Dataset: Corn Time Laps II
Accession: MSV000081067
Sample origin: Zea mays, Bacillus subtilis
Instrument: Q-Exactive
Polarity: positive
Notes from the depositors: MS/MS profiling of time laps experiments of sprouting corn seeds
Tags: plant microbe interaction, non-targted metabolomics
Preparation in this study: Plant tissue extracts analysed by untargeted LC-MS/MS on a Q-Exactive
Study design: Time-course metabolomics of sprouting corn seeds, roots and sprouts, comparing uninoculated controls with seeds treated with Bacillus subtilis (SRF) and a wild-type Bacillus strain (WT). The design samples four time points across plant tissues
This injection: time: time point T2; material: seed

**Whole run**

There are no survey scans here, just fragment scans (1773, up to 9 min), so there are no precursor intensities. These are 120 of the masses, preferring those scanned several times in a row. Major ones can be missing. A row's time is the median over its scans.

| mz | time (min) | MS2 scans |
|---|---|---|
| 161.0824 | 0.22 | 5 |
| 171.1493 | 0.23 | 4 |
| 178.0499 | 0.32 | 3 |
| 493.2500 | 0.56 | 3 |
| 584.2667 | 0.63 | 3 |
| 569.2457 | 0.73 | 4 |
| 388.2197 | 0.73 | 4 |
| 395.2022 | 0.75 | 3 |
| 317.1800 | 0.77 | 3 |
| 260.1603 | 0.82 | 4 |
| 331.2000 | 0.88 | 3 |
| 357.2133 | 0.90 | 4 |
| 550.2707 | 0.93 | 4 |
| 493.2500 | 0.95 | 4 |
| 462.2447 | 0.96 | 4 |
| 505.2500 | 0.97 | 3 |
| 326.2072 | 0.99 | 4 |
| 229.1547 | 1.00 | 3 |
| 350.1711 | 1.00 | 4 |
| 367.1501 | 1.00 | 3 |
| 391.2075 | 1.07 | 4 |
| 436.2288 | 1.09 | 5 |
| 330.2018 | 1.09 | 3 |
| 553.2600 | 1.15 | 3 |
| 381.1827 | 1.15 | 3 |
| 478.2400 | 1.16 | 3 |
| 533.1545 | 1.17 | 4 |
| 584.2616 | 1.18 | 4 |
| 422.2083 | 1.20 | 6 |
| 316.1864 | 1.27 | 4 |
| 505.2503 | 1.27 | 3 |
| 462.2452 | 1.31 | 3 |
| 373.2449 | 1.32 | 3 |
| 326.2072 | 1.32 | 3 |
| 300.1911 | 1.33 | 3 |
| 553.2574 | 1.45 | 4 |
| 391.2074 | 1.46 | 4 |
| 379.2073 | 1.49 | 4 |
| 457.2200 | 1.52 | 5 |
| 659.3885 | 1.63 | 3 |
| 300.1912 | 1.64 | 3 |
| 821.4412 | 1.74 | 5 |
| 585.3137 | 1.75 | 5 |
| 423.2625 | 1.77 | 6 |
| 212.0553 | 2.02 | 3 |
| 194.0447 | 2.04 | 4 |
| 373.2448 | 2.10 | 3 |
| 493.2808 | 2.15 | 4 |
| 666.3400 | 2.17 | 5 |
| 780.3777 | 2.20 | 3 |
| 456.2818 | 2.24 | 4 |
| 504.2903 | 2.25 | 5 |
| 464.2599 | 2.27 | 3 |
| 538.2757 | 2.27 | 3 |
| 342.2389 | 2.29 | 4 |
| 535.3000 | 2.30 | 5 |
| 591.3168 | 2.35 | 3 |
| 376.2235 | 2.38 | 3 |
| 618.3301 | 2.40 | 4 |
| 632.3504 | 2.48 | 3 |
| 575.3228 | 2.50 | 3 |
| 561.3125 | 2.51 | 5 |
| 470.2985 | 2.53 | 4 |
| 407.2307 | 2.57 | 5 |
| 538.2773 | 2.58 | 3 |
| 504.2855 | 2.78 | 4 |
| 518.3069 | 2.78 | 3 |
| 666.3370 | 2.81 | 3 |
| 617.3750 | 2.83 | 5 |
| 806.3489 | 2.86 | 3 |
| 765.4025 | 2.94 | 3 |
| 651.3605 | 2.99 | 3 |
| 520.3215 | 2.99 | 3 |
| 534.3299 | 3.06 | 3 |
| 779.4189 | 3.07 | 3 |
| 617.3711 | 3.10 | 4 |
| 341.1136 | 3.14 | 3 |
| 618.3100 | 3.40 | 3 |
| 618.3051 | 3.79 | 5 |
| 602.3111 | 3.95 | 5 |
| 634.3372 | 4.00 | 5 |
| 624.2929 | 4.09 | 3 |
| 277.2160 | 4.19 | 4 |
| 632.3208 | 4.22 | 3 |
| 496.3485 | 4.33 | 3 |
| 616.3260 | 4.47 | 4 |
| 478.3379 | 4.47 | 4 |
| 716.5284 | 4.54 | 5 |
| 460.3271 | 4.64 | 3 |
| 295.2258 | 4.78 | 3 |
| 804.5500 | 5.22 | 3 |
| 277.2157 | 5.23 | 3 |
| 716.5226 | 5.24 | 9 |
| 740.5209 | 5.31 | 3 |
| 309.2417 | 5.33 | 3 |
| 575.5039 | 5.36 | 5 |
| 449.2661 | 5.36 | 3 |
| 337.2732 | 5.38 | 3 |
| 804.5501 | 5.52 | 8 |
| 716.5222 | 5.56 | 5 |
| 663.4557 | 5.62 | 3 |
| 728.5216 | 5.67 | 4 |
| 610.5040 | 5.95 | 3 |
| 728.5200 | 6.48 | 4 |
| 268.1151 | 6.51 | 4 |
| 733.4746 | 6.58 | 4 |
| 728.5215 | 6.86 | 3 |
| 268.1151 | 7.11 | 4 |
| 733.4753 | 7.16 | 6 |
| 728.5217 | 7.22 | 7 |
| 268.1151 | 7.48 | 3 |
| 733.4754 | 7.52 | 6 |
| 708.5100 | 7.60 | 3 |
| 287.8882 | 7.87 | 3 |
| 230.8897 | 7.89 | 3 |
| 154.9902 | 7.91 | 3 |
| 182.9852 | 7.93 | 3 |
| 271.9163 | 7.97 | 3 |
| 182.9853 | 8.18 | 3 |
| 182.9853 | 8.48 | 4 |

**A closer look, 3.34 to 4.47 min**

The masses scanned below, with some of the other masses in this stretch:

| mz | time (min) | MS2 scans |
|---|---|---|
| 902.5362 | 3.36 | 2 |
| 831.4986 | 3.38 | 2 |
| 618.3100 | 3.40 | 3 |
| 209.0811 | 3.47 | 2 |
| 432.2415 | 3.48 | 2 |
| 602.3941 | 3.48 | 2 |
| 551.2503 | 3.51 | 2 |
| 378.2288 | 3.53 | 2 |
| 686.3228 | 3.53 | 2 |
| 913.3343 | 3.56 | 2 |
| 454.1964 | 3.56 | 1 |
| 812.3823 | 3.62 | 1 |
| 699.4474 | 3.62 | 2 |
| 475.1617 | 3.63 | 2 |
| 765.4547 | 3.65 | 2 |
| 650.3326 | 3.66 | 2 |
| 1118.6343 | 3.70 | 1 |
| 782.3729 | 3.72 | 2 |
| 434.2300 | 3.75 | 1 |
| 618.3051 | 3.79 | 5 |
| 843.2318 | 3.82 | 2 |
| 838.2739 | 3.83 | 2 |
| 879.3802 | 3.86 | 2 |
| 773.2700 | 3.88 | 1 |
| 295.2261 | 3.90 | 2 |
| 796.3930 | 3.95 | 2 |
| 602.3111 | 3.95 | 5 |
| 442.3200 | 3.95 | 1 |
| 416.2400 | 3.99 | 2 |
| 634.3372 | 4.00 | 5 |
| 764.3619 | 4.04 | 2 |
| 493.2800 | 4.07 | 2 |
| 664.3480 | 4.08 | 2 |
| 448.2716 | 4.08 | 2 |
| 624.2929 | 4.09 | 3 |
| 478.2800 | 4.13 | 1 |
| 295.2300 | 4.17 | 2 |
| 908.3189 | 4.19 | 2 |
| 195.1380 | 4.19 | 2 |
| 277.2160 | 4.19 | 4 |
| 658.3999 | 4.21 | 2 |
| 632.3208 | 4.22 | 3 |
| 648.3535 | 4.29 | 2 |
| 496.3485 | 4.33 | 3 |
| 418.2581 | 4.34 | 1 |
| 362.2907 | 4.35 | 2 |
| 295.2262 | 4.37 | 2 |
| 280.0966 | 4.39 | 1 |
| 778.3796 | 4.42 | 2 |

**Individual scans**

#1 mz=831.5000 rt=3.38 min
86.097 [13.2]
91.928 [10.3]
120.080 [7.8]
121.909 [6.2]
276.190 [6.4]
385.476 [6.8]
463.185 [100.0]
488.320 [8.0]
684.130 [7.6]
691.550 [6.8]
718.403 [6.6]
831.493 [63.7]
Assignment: Small ions: 120.080 C8H10N+, 86.097 C5H12N+.

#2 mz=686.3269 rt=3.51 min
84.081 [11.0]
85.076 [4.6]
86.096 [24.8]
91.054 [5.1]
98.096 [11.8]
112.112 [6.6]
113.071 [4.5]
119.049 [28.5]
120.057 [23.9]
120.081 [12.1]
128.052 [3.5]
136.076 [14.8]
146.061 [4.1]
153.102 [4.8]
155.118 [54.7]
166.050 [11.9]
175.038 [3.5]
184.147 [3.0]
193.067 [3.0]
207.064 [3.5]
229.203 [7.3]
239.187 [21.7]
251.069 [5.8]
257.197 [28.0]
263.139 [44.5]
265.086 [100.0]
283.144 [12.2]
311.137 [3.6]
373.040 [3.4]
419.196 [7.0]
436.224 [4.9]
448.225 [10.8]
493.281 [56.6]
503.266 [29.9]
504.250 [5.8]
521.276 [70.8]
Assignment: Small ions: 120.081 C8H10N+, 112.112 C7H14N+, 98.096 C6H12N+, 86.096 C5H12N+, 84.081 C5H10N+. Possible markers: 86.096 (leucine or isoleucine immonium).

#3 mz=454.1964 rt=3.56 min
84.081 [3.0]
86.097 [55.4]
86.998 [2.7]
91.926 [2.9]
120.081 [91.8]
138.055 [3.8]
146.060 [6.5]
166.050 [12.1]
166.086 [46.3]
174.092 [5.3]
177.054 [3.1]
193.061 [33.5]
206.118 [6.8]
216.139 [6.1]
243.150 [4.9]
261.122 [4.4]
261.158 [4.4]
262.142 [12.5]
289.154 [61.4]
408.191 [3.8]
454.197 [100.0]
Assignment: Assigned product ions: 289.154 C16H21N2O3+, 120.081 C8H10N+, 86.097 C5H12N+. Tentative composition C24H28N3O6+. Class: Carboxylic acids and derivatives.

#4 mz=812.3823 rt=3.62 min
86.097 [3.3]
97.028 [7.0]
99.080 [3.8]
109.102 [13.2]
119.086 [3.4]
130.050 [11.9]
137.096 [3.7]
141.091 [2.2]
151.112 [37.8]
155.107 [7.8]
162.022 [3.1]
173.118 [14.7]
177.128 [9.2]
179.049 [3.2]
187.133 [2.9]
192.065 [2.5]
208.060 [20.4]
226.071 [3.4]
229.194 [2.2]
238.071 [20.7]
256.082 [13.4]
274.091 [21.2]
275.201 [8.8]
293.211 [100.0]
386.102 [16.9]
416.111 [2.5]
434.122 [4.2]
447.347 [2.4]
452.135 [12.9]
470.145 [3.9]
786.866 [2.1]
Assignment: Small ions: 130.050 C5H8NO3+, 109.102 C8H13+.

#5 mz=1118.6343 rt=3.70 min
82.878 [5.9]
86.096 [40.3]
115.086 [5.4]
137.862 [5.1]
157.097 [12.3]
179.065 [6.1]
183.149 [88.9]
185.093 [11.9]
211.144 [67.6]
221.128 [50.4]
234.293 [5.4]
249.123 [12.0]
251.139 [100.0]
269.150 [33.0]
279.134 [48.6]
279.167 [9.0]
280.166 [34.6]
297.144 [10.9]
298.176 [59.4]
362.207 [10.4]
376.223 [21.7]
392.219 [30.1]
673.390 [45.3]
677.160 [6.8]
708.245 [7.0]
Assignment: Small ions: 115.086 C5H11N2O+, 86.096 C5H12N+. Possible markers: 86.096 (leucine or isoleucine immonium).

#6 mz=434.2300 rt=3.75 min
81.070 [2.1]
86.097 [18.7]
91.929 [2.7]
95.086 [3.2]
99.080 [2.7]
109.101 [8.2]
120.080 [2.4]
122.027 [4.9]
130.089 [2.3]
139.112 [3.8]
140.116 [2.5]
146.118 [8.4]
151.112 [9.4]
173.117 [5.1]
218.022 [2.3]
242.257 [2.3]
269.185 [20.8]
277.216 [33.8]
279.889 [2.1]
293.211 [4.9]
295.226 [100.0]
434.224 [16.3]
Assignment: Small ions: 146.118 C7H16NO2+, 109.101 C8H13+, 86.097 C5H12N+. Possible markers: 86.097 (leucine or isoleucine immonium).

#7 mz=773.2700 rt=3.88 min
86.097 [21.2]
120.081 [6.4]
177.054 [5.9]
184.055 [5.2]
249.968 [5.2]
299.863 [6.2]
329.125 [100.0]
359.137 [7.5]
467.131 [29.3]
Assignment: Small ions: 120.081 C8H10N+, 86.097 C5H12N+. Possible markers: 86.097 (leucine or isoleucine immonium).

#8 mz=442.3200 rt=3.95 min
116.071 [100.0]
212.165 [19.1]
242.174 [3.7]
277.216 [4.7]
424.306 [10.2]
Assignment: Small ions: 116.071 C5H10NO2+. Tentative formulas, best first: C23H45N3O3P+, score 0.33.

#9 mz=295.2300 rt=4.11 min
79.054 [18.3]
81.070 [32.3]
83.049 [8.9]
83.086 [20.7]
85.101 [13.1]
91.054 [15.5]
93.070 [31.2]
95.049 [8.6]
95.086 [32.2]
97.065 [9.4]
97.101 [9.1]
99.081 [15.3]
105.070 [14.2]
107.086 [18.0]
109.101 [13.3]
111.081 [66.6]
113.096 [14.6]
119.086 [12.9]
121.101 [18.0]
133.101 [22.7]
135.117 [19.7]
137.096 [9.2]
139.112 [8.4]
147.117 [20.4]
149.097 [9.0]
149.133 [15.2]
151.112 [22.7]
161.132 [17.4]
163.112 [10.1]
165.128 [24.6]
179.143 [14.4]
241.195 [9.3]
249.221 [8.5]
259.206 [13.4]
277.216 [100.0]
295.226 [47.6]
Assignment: Small ions: 95.086 C7H11+, 93.070 C7H9+, 83.086 C6H11+, 81.070 C6H9+, 79.054 C6H7+.

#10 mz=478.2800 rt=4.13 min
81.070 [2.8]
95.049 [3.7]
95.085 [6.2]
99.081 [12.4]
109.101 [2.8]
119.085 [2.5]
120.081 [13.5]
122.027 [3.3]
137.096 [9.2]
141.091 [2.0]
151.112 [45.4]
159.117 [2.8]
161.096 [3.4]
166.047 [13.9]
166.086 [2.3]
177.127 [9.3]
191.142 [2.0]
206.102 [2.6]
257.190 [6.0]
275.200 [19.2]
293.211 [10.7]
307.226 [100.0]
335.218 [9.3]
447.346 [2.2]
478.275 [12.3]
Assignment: Neutral losses: C8H13NO5 to 275.200. Tentative formulas, best first: C26H40NO7+, score 0.53. Assuming C26H40NO7+: fragment formulas: 307.226 C19H31O3+, 151.112 C10H15O+.

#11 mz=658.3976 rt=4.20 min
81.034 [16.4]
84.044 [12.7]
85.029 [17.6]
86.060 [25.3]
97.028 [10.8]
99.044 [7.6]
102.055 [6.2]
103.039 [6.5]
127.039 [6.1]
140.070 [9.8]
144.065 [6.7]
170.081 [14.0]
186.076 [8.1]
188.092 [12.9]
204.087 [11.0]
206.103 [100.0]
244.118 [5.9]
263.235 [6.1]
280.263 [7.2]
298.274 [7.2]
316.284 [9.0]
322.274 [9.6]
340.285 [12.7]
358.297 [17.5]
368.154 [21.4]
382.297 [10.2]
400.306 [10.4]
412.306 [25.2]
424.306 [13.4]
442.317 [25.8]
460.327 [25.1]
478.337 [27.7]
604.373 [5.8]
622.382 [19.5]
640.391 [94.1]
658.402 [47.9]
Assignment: Peaks explained: 640.391 C34H60NO6P2+, 622.382 C34H58NO5P2+, 368.154 C18H28NO3P2+, 358.297 C20H40NO4+, 86.060 C4H8NO+, 85.029 C4H5O2+. Level 4: C34H61NO7P2 | [M+H]+.

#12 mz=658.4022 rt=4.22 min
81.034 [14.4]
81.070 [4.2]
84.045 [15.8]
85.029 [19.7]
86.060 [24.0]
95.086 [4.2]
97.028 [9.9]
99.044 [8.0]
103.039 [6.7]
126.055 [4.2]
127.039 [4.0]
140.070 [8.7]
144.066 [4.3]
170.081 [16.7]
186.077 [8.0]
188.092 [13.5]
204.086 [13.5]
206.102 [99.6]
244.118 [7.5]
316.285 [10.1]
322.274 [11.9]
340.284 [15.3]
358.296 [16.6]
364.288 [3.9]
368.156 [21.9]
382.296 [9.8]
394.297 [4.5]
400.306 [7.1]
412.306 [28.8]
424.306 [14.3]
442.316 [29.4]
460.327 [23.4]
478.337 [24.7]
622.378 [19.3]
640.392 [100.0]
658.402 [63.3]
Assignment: Neutral losses: H2O to 640.392, C6H12O6 to 478.337. Small ions: 103.039 C4H7O3+, 86.060 C4H8NO+, 85.029 C4H5O2+, 84.045 C4H6NO+. Possible markers: 84.045 (glutamate or glutamine fragment).

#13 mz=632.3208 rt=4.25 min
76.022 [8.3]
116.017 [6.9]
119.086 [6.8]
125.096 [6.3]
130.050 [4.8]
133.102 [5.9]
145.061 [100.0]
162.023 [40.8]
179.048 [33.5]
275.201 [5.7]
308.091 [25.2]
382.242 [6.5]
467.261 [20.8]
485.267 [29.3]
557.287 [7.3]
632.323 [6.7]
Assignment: Likely formula C29H49N3O10S ([M+H]+, ion C29H50N3O10S+). Class: Carboxylic acids and derivatives. This scan alone may not settle the call.

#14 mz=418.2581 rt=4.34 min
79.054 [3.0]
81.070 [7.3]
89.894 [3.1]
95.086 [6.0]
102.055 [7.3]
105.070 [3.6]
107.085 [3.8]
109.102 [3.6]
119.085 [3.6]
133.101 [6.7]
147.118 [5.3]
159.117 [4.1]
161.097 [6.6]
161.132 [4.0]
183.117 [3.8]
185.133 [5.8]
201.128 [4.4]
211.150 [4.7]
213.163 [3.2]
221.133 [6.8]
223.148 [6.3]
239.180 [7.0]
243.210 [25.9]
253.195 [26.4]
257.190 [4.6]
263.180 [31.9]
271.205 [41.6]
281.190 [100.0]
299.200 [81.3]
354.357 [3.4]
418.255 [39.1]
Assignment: Ion formula C24H36NO5+; adduct and structure open.

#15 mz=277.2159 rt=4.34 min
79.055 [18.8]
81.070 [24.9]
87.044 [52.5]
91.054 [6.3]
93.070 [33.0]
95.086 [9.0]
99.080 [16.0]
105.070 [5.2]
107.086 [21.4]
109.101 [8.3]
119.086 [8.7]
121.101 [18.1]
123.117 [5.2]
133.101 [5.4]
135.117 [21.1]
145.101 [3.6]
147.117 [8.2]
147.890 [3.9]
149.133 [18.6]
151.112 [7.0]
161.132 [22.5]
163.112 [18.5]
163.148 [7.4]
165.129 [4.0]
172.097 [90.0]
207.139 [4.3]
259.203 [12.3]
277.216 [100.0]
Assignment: Fragments: 93.070 C7H9+, 87.044 C4H7O2+, 81.070 C6H9+. Ion formula C18H29O2+; adduct and structure open.

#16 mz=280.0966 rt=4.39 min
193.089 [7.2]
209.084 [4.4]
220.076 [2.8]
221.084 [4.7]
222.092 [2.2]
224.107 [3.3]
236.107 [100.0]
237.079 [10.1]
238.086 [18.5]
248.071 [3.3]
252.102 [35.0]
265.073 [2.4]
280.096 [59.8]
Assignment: Assigned ions: 252.102 C16H14NO2+, 238.086 C15H12NO2+, 236.107 C16H14NO+. Tentative composition C17H14NO3+.

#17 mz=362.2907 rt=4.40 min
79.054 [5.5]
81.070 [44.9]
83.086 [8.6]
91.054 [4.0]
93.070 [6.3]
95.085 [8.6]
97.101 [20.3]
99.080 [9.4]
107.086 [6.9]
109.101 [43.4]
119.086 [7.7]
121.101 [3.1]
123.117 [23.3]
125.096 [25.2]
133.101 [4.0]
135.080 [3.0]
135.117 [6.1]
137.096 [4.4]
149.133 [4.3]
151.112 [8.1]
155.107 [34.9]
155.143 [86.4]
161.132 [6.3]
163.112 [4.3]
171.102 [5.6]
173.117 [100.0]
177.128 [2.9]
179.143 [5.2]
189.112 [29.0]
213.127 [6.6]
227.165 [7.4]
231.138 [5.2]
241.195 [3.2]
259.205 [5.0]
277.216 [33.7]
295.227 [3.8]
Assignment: Assigned product ions: 277.216 C18H29O2+, 173.117 C9H17O3+, 155.143 C10H19O+, 155.107 C9H15O2+, 109.101 C8H13+, 81.070 C6H9+. Tentatively the lipid FA 19:1;O3 (C19H36O5, [M+NH4]+).

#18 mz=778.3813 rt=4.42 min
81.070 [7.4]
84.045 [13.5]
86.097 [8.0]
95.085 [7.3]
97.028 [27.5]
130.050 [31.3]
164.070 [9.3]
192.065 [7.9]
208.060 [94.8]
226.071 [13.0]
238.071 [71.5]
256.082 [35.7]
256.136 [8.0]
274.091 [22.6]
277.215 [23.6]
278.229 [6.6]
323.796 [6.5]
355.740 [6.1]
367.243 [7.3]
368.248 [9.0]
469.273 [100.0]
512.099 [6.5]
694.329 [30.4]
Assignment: Small ions: 130.050 C5H8NO3+, 95.085 C7H11+, 86.097 C5H12N+, 84.045 C4H6NO+, 81.070 C6H9+.

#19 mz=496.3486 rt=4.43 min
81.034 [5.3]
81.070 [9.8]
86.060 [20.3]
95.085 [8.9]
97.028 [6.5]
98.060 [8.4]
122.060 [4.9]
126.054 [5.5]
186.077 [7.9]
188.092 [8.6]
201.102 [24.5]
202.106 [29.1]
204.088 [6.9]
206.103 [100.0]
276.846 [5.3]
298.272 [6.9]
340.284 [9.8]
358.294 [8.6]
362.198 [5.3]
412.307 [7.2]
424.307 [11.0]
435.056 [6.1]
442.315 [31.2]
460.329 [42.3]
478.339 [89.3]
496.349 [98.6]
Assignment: Neutral losses: H2O to 478.339, 2 H2O to 460.329. Likely formula C24H49NO9 ([M+H]+, ion C24H50NO9+).

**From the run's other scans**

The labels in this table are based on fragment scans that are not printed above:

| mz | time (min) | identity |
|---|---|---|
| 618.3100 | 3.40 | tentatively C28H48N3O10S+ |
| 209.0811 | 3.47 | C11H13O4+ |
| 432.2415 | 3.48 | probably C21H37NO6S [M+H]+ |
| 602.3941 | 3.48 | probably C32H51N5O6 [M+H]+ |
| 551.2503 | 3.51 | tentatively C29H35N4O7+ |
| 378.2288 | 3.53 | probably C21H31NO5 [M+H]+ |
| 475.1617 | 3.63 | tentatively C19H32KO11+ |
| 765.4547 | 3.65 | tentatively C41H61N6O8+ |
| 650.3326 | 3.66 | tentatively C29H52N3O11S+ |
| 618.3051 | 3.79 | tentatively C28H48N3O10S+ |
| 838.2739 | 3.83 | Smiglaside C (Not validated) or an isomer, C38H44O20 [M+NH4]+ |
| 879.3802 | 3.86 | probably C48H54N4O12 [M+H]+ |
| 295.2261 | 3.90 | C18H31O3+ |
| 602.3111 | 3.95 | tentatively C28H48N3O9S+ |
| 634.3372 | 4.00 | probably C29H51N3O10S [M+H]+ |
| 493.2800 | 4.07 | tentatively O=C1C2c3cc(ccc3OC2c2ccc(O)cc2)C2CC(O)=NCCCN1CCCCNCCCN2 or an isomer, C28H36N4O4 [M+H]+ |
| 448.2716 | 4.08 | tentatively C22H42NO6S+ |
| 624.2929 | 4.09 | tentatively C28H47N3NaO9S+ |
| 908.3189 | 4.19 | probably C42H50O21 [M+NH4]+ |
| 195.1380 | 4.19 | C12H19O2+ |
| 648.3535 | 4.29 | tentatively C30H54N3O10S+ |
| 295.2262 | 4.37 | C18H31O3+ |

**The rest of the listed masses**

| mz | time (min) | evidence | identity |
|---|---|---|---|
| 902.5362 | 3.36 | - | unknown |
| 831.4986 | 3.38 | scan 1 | unknown |
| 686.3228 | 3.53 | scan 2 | unknown |
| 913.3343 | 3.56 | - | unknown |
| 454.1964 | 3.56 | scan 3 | tentatively C24H28N3O6+ |
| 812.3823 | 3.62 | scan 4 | unknown |
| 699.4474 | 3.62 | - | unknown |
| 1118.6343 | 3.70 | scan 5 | unknown |
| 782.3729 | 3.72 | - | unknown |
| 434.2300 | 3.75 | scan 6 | unknown |
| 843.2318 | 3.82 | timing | probably [M+Na]+ of the molecule that gives 838.2739 (Smiglaside C (Not validated) or an isomer) |
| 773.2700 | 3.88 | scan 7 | unknown |
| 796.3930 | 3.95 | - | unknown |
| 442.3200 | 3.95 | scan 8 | unknown |
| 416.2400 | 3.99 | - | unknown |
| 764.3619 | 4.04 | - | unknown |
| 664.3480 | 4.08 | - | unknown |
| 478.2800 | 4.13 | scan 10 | unknown |
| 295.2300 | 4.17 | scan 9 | unknown |
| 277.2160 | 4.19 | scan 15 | C18H29O2+ |
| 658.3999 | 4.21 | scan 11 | probably C34H61NO7P2 [M+H]+ |
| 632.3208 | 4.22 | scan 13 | probably C29H49N3O10S [M+H]+ |
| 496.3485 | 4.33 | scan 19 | probably C24H49NO9 [M+H]+ |
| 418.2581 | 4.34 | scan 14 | C24H36NO5+ |
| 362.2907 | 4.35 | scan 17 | tentatively FA 19:1;O3, C19H36O5 [M+NH4]+ |
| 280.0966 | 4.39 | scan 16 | tentatively C17H14NO3+ |
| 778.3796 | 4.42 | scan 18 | unknown |

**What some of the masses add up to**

- At 3.83 min, 2 masses probably come from one molecule, Smiglaside C (Not validated) or an isomer (C38H44O20): 838.2739 [M+NH4]+ and 843.2318 [M+Na]+.